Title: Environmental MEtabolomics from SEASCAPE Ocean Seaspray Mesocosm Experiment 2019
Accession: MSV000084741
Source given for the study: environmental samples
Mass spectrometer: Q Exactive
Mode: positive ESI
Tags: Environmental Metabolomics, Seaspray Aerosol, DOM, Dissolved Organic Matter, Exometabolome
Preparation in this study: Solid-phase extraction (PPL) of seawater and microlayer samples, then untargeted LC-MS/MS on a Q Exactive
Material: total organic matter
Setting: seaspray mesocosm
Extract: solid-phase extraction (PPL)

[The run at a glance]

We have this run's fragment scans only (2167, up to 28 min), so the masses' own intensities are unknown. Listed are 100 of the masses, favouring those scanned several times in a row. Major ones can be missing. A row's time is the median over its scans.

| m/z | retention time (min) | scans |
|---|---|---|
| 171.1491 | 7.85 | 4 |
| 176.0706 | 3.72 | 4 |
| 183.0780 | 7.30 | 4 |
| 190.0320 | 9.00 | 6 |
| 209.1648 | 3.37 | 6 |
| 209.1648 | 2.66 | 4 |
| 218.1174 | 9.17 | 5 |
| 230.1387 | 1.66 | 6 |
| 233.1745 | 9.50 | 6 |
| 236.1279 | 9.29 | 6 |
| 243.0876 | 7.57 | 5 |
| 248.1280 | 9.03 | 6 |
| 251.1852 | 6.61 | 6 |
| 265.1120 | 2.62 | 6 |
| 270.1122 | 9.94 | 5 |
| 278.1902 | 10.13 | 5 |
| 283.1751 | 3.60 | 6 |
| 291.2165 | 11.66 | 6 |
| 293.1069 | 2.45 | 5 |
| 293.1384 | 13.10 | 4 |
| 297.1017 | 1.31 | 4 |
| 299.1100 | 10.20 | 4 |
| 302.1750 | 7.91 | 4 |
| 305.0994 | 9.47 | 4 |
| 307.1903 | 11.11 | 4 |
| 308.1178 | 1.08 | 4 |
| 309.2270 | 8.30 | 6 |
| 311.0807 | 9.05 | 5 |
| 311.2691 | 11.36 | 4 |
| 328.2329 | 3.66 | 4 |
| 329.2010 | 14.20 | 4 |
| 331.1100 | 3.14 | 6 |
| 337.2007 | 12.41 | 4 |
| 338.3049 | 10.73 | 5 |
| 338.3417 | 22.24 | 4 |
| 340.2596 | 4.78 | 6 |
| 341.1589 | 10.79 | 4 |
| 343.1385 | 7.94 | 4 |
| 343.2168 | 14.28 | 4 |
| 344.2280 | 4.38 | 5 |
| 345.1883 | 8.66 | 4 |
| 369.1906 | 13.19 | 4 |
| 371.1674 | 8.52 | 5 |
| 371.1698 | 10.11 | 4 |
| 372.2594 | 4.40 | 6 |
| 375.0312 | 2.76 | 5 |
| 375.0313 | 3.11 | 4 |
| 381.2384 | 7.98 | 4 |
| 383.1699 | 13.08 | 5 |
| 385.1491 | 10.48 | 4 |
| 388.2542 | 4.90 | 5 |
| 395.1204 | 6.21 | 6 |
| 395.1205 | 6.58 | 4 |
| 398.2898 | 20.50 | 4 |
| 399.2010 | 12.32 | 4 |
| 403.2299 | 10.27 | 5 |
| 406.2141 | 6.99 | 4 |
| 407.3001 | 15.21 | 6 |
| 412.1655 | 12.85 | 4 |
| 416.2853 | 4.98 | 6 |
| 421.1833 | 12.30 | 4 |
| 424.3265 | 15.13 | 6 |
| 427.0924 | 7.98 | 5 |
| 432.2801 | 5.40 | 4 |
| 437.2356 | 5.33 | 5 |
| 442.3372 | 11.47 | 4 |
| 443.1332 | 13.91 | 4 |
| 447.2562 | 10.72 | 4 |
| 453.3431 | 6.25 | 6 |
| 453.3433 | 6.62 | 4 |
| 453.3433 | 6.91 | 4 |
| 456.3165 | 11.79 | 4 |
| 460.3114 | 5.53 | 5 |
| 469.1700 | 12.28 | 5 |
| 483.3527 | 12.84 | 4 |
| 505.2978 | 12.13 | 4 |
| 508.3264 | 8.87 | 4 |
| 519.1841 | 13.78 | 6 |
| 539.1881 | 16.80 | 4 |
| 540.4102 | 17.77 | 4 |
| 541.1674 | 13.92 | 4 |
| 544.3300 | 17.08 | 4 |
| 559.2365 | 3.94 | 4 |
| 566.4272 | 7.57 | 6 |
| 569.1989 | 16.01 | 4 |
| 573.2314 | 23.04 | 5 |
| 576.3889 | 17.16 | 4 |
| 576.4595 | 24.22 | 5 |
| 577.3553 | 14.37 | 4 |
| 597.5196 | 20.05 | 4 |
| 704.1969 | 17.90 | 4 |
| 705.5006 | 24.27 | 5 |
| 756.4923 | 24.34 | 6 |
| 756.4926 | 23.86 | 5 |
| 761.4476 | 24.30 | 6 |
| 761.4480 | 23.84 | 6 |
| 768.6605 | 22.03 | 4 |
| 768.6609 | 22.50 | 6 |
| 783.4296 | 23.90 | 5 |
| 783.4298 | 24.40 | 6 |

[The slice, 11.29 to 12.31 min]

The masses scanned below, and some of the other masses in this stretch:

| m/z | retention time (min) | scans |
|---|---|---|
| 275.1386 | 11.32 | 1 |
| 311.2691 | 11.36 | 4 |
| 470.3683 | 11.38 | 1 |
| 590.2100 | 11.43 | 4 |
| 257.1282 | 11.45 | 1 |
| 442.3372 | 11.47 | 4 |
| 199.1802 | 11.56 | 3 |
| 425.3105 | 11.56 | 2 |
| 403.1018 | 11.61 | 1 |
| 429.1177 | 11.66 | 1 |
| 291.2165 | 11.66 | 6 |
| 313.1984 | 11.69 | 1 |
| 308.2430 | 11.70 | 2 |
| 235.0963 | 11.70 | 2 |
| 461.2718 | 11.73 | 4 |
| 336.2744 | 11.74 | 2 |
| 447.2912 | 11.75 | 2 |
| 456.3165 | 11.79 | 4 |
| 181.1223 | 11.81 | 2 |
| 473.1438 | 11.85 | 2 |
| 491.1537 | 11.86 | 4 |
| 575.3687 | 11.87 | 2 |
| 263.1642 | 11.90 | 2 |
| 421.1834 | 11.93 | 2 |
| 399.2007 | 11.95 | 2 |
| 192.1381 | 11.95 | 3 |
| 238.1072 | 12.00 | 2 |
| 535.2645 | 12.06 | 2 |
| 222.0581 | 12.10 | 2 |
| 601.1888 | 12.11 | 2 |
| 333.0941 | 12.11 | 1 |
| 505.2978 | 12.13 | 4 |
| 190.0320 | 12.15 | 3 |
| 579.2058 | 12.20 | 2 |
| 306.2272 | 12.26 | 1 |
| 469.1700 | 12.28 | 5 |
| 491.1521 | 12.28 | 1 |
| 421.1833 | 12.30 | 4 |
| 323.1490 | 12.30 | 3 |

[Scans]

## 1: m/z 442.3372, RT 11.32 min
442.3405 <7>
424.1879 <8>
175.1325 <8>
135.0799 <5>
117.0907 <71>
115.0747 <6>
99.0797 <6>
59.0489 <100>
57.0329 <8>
[M+NH4]+ of C21H44O8, probably PPG (7), CC(O)COC(C)COC(C)COC(C)COC(C)COC(C)COC(C)CO. Likely class: Organooxygen compounds.
Peak formulas, by exact mass: 57.0329 C3H5O+; 59.0489 C3H7O+; 99.0797 C6H11O+; 115.0747 C6H11O2+; 117.0907 C6H13O2+; 135.0799 C9H11O+; 175.1325 C9H19O3+; 442.3405 C21H48NO8+ precursor
Structure candidates for C21H44O8 [M+NH4]+, most likely first: 85% PPG (7), CC(O)COC(C)COC(C)COC(C)COC(C)COC(C)COC(C)CO; 3% CC(O)COCC(C)OCC(C)OCC(C)OCC(C)OCC(C)OCC(C)O; 12% none of these

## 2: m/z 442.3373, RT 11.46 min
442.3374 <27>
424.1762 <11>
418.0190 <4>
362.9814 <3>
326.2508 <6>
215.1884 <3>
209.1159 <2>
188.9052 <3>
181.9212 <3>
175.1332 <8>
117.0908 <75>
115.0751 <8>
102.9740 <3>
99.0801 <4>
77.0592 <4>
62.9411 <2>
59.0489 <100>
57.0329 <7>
[M+NH4]+ of C21H44O8, probably PPG (7), CC(O)COC(C)COC(C)COC(C)COC(C)COC(C)COC(C)CO. Likely class: Organooxygen compounds.
Peak formulas, by exact mass: 57.0329 C3H5O+; 59.0489 C3H7O+; 115.0751 C6H11O2+; 117.0908 C6H13O2+; 175.1332 C9H19O3+; 442.3374 C21H48NO8+ precursor
Structure candidates for C21H44O8 [M+NH4]+, most likely first: 84% PPG (7), CC(O)COC(C)COC(C)COC(C)COC(C)COC(C)COC(C)CO; 3% CC(O)COCC(C)OCC(C)OCC(C)OCC(C)OCC(C)OCC(C)O; 13% none of these

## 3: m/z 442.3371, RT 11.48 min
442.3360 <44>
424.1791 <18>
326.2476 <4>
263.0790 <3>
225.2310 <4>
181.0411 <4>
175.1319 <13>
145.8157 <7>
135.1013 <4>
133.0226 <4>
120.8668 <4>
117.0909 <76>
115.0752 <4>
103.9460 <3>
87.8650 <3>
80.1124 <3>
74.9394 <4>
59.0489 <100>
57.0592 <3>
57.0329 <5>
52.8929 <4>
[M+NH4]+ of C21H44O8, probably PPG (7), CC(O)COC(C)COC(C)COC(C)COC(C)COC(C)COC(C)CO. Likely class: Organooxygen compounds. This scan alone may not settle the call.
Peak formulas, by exact mass: 57.0329 C3H5O+; 59.0489 C3H7O+; 115.0752 C6H11O2+; 117.0909 C6H13O2+; 135.1013 C6H15O3+; 175.1319 C9H19O3+; 442.3360 C21H48NO8+ precursor
Structure candidates for C21H44O8 [M+NH4]+, most likely first: 86% PPG (7), CC(O)COC(C)COC(C)COC(C)COC(C)COC(C)COC(C)CO; 14% none of these

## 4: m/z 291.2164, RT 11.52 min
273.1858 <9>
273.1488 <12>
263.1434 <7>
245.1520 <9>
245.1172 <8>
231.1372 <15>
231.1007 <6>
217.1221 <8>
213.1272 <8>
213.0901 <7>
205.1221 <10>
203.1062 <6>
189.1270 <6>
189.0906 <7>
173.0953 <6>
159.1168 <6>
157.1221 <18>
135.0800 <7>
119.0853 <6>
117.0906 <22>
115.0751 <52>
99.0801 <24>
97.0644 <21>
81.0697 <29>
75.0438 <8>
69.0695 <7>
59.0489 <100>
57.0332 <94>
Tentatively C=CCOCC(C)OCC(C)OCC(C)OCC(C)O or a related isomer (C15H30O5, [M+H]+).
Peak formulas, by exact mass: 57.0332 C3H5O+; 59.0489 C3H7O+; 69.0695 C5H9+; 75.0438 C3H7O2+; 81.0697 C6H9+; 97.0644 C6H9O+; 99.0801 C6H11O+; 115.0751 C6H11O2+; 117.0906 C6H13O2+; 119.0853 C9H11+; 135.0800 C9H11O+; 157.1221 C9H17O2+; 159.1168 C12H15+; 189.1270 C13H17O+
Structure candidates for C15H30O5 [M+H]+, most likely first: 40% C=CCOCC(C)OCC(C)OCC(C)OCC(C)O; 18% 2-[2-[2-(2-prop-2-enoxypropoxy)propoxy]propoxy]propan-1-ol, C=CCOC(C)COC(C)COC(C)COC(C)CO; 42% none of these

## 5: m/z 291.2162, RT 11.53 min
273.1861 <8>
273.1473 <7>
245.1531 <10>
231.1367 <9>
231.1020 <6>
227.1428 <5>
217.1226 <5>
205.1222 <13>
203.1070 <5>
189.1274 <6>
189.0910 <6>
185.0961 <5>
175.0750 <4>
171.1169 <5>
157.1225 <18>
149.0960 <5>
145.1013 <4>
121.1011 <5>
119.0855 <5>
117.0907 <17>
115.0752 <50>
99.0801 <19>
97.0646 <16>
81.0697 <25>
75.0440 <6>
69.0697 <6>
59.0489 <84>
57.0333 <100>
Tentatively C=CCOCC(C)OCC(C)OCC(C)OCC(C)O or a related isomer (C15H30O5, [M+H]+).
Peak formulas, by exact mass: 57.0333 C3H5O+; 59.0489 C3H7O+; 69.0697 C5H9+; 75.0440 C3H7O2+; 81.0697 C6H9+; 97.0646 C6H9O+; 99.0801 C6H11O+; 115.0752 C6H11O2+; 117.0907 C6H13O2+; 119.0855 C9H11+; 121.1011 C9H13+; 145.1013 C11H13+; 149.0960 C10H13O+; 157.1225 C9H17O2+; 189.1274 C13H17O+
Structure candidates for C15H30O5 [M+H]+, most likely first: 40% C=CCOCC(C)OCC(C)OCC(C)OCC(C)O; 18% 2-[2-[2-(2-prop-2-enoxypropoxy)propoxy]propoxy]propan-1-ol, C=CCOC(C)COC(C)COC(C)COC(C)CO; 42% none of these

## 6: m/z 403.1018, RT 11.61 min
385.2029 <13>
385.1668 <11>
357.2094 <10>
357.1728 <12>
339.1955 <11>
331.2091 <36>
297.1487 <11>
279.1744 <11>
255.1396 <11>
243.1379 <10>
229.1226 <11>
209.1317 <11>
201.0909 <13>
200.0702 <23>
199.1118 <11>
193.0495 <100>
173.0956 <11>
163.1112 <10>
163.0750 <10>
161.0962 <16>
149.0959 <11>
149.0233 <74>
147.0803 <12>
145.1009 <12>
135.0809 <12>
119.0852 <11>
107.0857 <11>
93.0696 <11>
Likely formula C20H18O9 ([M+H]+, ion C20H19O9+).
Peak formulas, by exact mass: 93.0696 C7H9+; 107.0857 C8H11+; 119.0852 C9H11+; 135.0809 C9H11O+; 145.1009 C11H13+; 147.0803 C10H11O+; 149.0233 C8H5O3+; 149.0959 C10H13O+; 161.0962 C11H13O+; 163.0750 C10H11O2+; 173.0956 C12H13O+; 193.0495 C10H9O4+; 199.1118 C14H15O+; 201.0909 C13H13O2+; 209.1317 C16H17+

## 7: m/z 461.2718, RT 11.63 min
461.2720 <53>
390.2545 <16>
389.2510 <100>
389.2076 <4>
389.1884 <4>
Likely formula C21H42O9 ([M+Na]+, ion C21H42NaO9+).
Peak formulas, by exact mass: 389.2510 C18H38NaO7+ (C3H4O2 lost); 461.2720 C21H42NaO9+ precursor
Structure candidates for C21H42O9 [M+Na]+, most likely first: 24% CC(O)COC(C)COC(C)COC(C)COC(C)COC(C)COCCC(=O)O; 11% CC(O)COC(C)COC(C)COC(C)COC(C)COC(C)COC(C)C(=O)O (in silico); 65% none of these

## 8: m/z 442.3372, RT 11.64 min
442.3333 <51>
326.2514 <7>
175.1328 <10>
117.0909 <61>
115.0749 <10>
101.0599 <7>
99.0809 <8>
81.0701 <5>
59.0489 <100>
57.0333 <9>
Small ions: 117.0909 C6H13O2+, 115.0749 C6H11O2+, 101.0599 C5H9O2+, 59.0489 C3H7O+, 57.0333 C3H5O+. No confident formula. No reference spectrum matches.

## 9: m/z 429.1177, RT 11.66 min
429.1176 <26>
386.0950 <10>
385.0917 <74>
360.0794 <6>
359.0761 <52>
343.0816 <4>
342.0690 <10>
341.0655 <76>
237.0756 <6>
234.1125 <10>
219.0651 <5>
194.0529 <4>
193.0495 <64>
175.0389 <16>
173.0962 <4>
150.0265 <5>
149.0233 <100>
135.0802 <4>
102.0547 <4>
Likely formula C22H20O9 ([M+H]+, ion C22H21O9+). Likely class: Carboxylic acids and derivatives.
Peak formulas, by exact mass: 149.0233 C8H5O3+; 175.0389 C10H7O3+; 193.0495 C10H9O4+; 219.0651 C12H11O4+; 237.0756 C12H13O5+; 341.0655 C18H13O7+ (C4H8O2 lost); 359.0761 C18H15O8+ (C4H6O lost); 385.0917 C20H17O8+ (C2H4O lost); 429.1176 C22H21O9+ precursor
Structure candidates for C22H20O9 [M+H]+, most likely first: 27% O=C1OCCOCCOC(=O)c2cccc(c2)C(=O)OCCOC(=O)c2cccc1c2; 27% O=C1OCCOCCOC(=O)c2ccc(cc2)C(=O)OCCOC(=O)c2ccc1cc2; 46% none of these

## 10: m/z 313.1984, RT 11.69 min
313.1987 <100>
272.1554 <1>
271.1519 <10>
Appears at about the same time as scan 4, and together they fit one molecule, C15H30O5, as [M+H]+ there and [M+Na]+ here. So this ion is probably C15H30NaO5+.
Peak formulas, by exact mass: 271.1519 C12H24NaO5+ (C3H6 lost); 313.1987 C15H30NaO5+ precursor

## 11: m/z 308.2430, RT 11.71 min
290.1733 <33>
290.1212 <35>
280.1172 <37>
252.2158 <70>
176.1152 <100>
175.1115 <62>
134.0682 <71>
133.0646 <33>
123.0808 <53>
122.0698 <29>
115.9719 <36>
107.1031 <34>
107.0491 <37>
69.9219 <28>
Best ion formula, uncertain: C15H34NO5+. Another ion of the same compound would help confirm this.

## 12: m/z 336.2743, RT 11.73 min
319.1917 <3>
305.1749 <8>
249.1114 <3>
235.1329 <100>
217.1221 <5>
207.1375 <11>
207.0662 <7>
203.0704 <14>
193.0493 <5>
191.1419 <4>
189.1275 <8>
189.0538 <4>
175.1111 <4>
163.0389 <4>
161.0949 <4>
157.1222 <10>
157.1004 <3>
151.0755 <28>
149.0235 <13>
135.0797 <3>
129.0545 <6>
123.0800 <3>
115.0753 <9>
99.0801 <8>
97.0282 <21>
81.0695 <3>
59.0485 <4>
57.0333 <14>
Likely formula C17H34O5 ([M+NH4]+, ion C17H38NO5+). Much of the strong signal is not assigned to this ion.

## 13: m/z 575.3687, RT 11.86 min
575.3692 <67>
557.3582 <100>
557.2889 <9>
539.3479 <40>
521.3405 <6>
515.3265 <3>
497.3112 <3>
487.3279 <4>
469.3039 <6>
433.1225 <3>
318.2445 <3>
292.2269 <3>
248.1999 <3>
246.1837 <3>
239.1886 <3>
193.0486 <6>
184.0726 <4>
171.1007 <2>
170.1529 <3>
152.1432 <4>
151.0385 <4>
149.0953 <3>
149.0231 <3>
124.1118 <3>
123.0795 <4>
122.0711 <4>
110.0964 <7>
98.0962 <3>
Best ion formula, uncertain: C32H51N2O7+.
Peak formulas, by exact mass: 110.0964 C7H12N+; 193.0486 C10H9O4+; 539.3479 C32H47N2O5+ (2 H2O lost); 557.3582 C32H49N2O6+ (H2O lost); 575.3692 C32H51N2O7+ precursor

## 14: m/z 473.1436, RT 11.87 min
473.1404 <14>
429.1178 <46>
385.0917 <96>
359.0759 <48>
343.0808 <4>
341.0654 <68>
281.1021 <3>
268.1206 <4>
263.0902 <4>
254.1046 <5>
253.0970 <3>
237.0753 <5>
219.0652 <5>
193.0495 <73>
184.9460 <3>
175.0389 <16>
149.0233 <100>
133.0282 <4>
Tentatively O=C1OCCOCCOC(=O)c2cccc(c2)C(=O)OCCOCCOC(=O)c2cccc1c2 or a related isomer (C24H24O10, [M+H]+). Likely class: Carboxylic acids and derivatives.
Peak formulas, by exact mass: 149.0233 C8H5O3+; 175.0389 C10H7O3+; 193.0495 C10H9O4+; 219.0652 C12H11O4+; 237.0753 C12H13O5+; 263.0902 C14H15O5+; 341.0654 C18H13O7+; 343.0808 C18H15O7+; 359.0759 C18H15O8+; 385.0917 C20H17O8+ (C4H8O2 lost); 429.1178 C22H21O9+ (C2H4O lost); 473.1404 C24H25O10+ precursor

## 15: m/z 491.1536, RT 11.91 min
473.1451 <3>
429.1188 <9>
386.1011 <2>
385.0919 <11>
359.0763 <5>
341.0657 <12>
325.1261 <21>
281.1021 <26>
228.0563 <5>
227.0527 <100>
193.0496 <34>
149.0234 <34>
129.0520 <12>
The ion is C24H27O11+. This scan alone may not settle the call.

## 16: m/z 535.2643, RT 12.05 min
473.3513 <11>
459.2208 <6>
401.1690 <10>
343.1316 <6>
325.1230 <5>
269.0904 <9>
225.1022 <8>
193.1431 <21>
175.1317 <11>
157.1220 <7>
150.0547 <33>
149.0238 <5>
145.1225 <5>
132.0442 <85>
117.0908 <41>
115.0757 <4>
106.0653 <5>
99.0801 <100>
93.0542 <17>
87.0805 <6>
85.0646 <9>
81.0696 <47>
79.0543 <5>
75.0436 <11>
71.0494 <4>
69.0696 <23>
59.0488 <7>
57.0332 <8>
Likely formula C27H38N2O9 ([M+H]+, ion C27H39N2O9+).
Peak formulas, by exact mass: 57.0332 C3H5O+; 59.0488 C3H7O+; 69.0696 C5H9+; 71.0494 C4H7O+; 75.0436 C3H7O2+; 79.0543 C6H7+; 81.0696 C6H9+; 85.0646 C5H9O+; 87.0805 C5H11O+; 93.0542 C3H9O3+; 99.0801 C6H11O+; 106.0653 C7H8N+; 115.0757 C6H11O2+; 117.0908 C6H13O2+; 132.0442 C8H6NO+; 145.1225 C8H17O2+; 149.0238 C8H5O3+; 150.0547 C8H8NO2+; 157.1220 C9H17O2+; 193.1431 C9H21O4+; 225.1022 C14H13N2O+; 325.1230 C11H21N2O9+; 401.1690 C21H25N2O6+

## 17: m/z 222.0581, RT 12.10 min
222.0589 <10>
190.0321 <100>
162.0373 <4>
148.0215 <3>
[M+H]+ of C11H11NO2S, probably methyl 3-(1,3-benzothiazol-2-yl)propanoate, COC(=O)CCc1nc2ccccc2s1. Likely class: Benzothiazoles.
Peak formulas, by exact mass: 162.0373 C9H8NS+ (*CCc1nc2ccccc2s1); 190.0321 C10H8NOS+ (CH4O lost); 222.0589 C11H12NO2S+ precursor
Structure candidates for C11H11NO2S [M+H]+, most likely first: 72% methyl 3-(1,3-benzothiazol-2-yl)propanoate, COC(=O)CCc1nc2ccccc2s1; 28% none of these

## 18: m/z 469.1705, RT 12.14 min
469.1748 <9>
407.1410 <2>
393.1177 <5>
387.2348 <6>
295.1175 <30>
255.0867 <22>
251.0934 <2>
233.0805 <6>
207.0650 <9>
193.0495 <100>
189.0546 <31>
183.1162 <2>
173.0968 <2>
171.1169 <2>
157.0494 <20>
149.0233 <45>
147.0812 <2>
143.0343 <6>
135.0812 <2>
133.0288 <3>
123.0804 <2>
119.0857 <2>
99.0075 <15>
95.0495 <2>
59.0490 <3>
Likely formula C22H28O11 ([M+H]+, ion C22H29O11+).
Peak formulas, by exact mass: 99.0075 C4H3O3+; 143.0343 C6H7O4+; 149.0233 C8H5O3+; 157.0494 C7H9O4+; 189.0546 C11H9O3+; 193.0495 C10H9O4+; 207.0650 C11H11O4+; 233.0805 C13H13O4+; 255.0867 C12H15O6+; 295.1175 C15H19O6+; 393.1177 C19H21O9+ (C3H8O2 lost); 469.1748 C22H29O11+ precursor

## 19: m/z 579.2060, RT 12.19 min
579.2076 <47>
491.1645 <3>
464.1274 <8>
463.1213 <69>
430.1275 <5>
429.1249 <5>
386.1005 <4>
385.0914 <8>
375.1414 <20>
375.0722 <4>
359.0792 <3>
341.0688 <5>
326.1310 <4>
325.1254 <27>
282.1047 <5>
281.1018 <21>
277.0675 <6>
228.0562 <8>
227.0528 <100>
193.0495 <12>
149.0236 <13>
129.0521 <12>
Likely formula C26H36O13 ([M+Na]+, ion C26H36NaO13+). This scan alone may not settle the call.
Peak formulas, by exact mass: 129.0521 C4H10NaO3+; 149.0236 C8H5O3+; 193.0495 C10H9O4+; 227.0528 C8H12NaO6+; 277.0675 C12H14NaO6+; 281.1018 C14H17O6+; 325.1254 C14H22NaO7+; 341.0688 C9H18NaO12+; 375.1414 C18H24NaO7+; 463.1213 C20H24NaO11+; 579.2076 C26H36NaO13+ precursor

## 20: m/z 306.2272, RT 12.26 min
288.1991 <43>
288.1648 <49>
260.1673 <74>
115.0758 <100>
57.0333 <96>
Best ion formula, uncertain: C15H32NO5+. Another ion of the same compound would help confirm this.
Peak formulas, by exact mass: 57.0333 C3H5O+; 115.0758 C6H11O2+

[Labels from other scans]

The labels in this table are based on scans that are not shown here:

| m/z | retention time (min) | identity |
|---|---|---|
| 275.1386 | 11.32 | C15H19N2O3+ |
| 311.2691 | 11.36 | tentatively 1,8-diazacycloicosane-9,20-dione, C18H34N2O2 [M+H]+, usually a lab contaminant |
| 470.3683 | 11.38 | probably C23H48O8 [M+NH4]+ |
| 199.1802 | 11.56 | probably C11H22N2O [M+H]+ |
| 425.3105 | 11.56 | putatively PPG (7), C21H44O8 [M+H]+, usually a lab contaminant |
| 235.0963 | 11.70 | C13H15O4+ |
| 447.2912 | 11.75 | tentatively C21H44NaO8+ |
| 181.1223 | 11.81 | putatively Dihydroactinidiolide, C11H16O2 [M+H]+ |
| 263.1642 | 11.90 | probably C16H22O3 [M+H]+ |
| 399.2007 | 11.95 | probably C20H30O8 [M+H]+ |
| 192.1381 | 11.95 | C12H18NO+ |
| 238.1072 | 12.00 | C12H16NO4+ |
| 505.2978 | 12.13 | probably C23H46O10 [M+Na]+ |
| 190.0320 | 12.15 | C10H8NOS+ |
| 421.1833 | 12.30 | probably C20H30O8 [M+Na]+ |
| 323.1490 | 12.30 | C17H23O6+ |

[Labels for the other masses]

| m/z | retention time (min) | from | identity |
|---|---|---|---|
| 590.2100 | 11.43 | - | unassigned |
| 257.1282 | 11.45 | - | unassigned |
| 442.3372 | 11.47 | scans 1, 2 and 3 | likely PPG (7), C21H44O8 [M+NH4]+, usually a lab contaminant |
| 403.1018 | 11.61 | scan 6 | probably C20H18O9 [M+H]+ |
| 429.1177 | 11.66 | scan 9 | probably C22H20O9 [M+H]+ |
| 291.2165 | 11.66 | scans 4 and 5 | tentatively C=CCOCC(C)OCC(C)OCC(C)OCC(C)O or an isomer, C15H30O5 [M+H]+, usually a lab contaminant |
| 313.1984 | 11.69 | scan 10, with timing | probably [M+Na]+ of the molecule that gives 291.2165 (tentatively C=CCOCC(C)OCC(C)OCC(C)OCC(C)O or an isomer), usually a lab contaminant |
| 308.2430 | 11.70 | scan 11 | tentatively C15H34NO5+ |
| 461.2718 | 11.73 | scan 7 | probably C21H42O9 [M+Na]+ |
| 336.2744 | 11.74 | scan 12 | probably C17H34O5 [M+NH4]+ (the spectrum may be mixed) |
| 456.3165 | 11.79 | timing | probably [M+NH4]+ of the molecule that gives 461.2718 (C21H42O9) |
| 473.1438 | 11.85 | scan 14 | tentatively O=C1OCCOCCOC(=O)c2cccc(c2)C(=O)OCCOCCOC(=O)c2cccc1c2 or an isomer, C24H24O10 [M+H]+, usually a lab contaminant |
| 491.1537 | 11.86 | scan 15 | probably C24H27O11+ |
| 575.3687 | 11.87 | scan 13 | tentatively C32H51N2O7+ |
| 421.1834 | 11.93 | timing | probably [M+Na]+ of the molecule that gives 399.2007 (C20H30O8) |
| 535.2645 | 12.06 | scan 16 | probably C27H38N2O9 [M+H]+ |
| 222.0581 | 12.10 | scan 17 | likely methyl 3-(1,3-benzothiazol-2-yl)propanoate, C11H11NO2S [M+H]+ |
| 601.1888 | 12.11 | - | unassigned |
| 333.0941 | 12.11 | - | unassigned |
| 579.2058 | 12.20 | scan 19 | probably C26H36O13 [M+Na]+ |
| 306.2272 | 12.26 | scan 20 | tentatively C15H32NO5+ |
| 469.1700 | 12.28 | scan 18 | probably C22H28O11 [M+H]+ |
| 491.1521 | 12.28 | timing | probably [M+Na]+ of the molecule that gives 469.1700 (C22H28O11) |

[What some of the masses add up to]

- At 11.66 min, 2 masses probably come from one molecule, tentatively C=CCOCC(C)OCC(C)OCC(C)OCC(C)O or an isomer (C15H30O5), usually a lab contaminant: 291.2165 [M+H]+ and 313.1984 [M+Na]+.
- At 11.73 min, 2 masses probably come from one molecule, C21H42O9: 461.2718 [M+Na]+ and 456.3165 [M+NH4]+.
- At 11.95 min, 2 masses probably come from one molecule, C20H30O8: 399.2007 [M+H]+ and 421.1834 [M+Na]+.
- At 12.28 min, 2 masses probably come from one molecule, C22H28O11: 469.1700 [M+H]+ and 491.1521 [M+Na]+.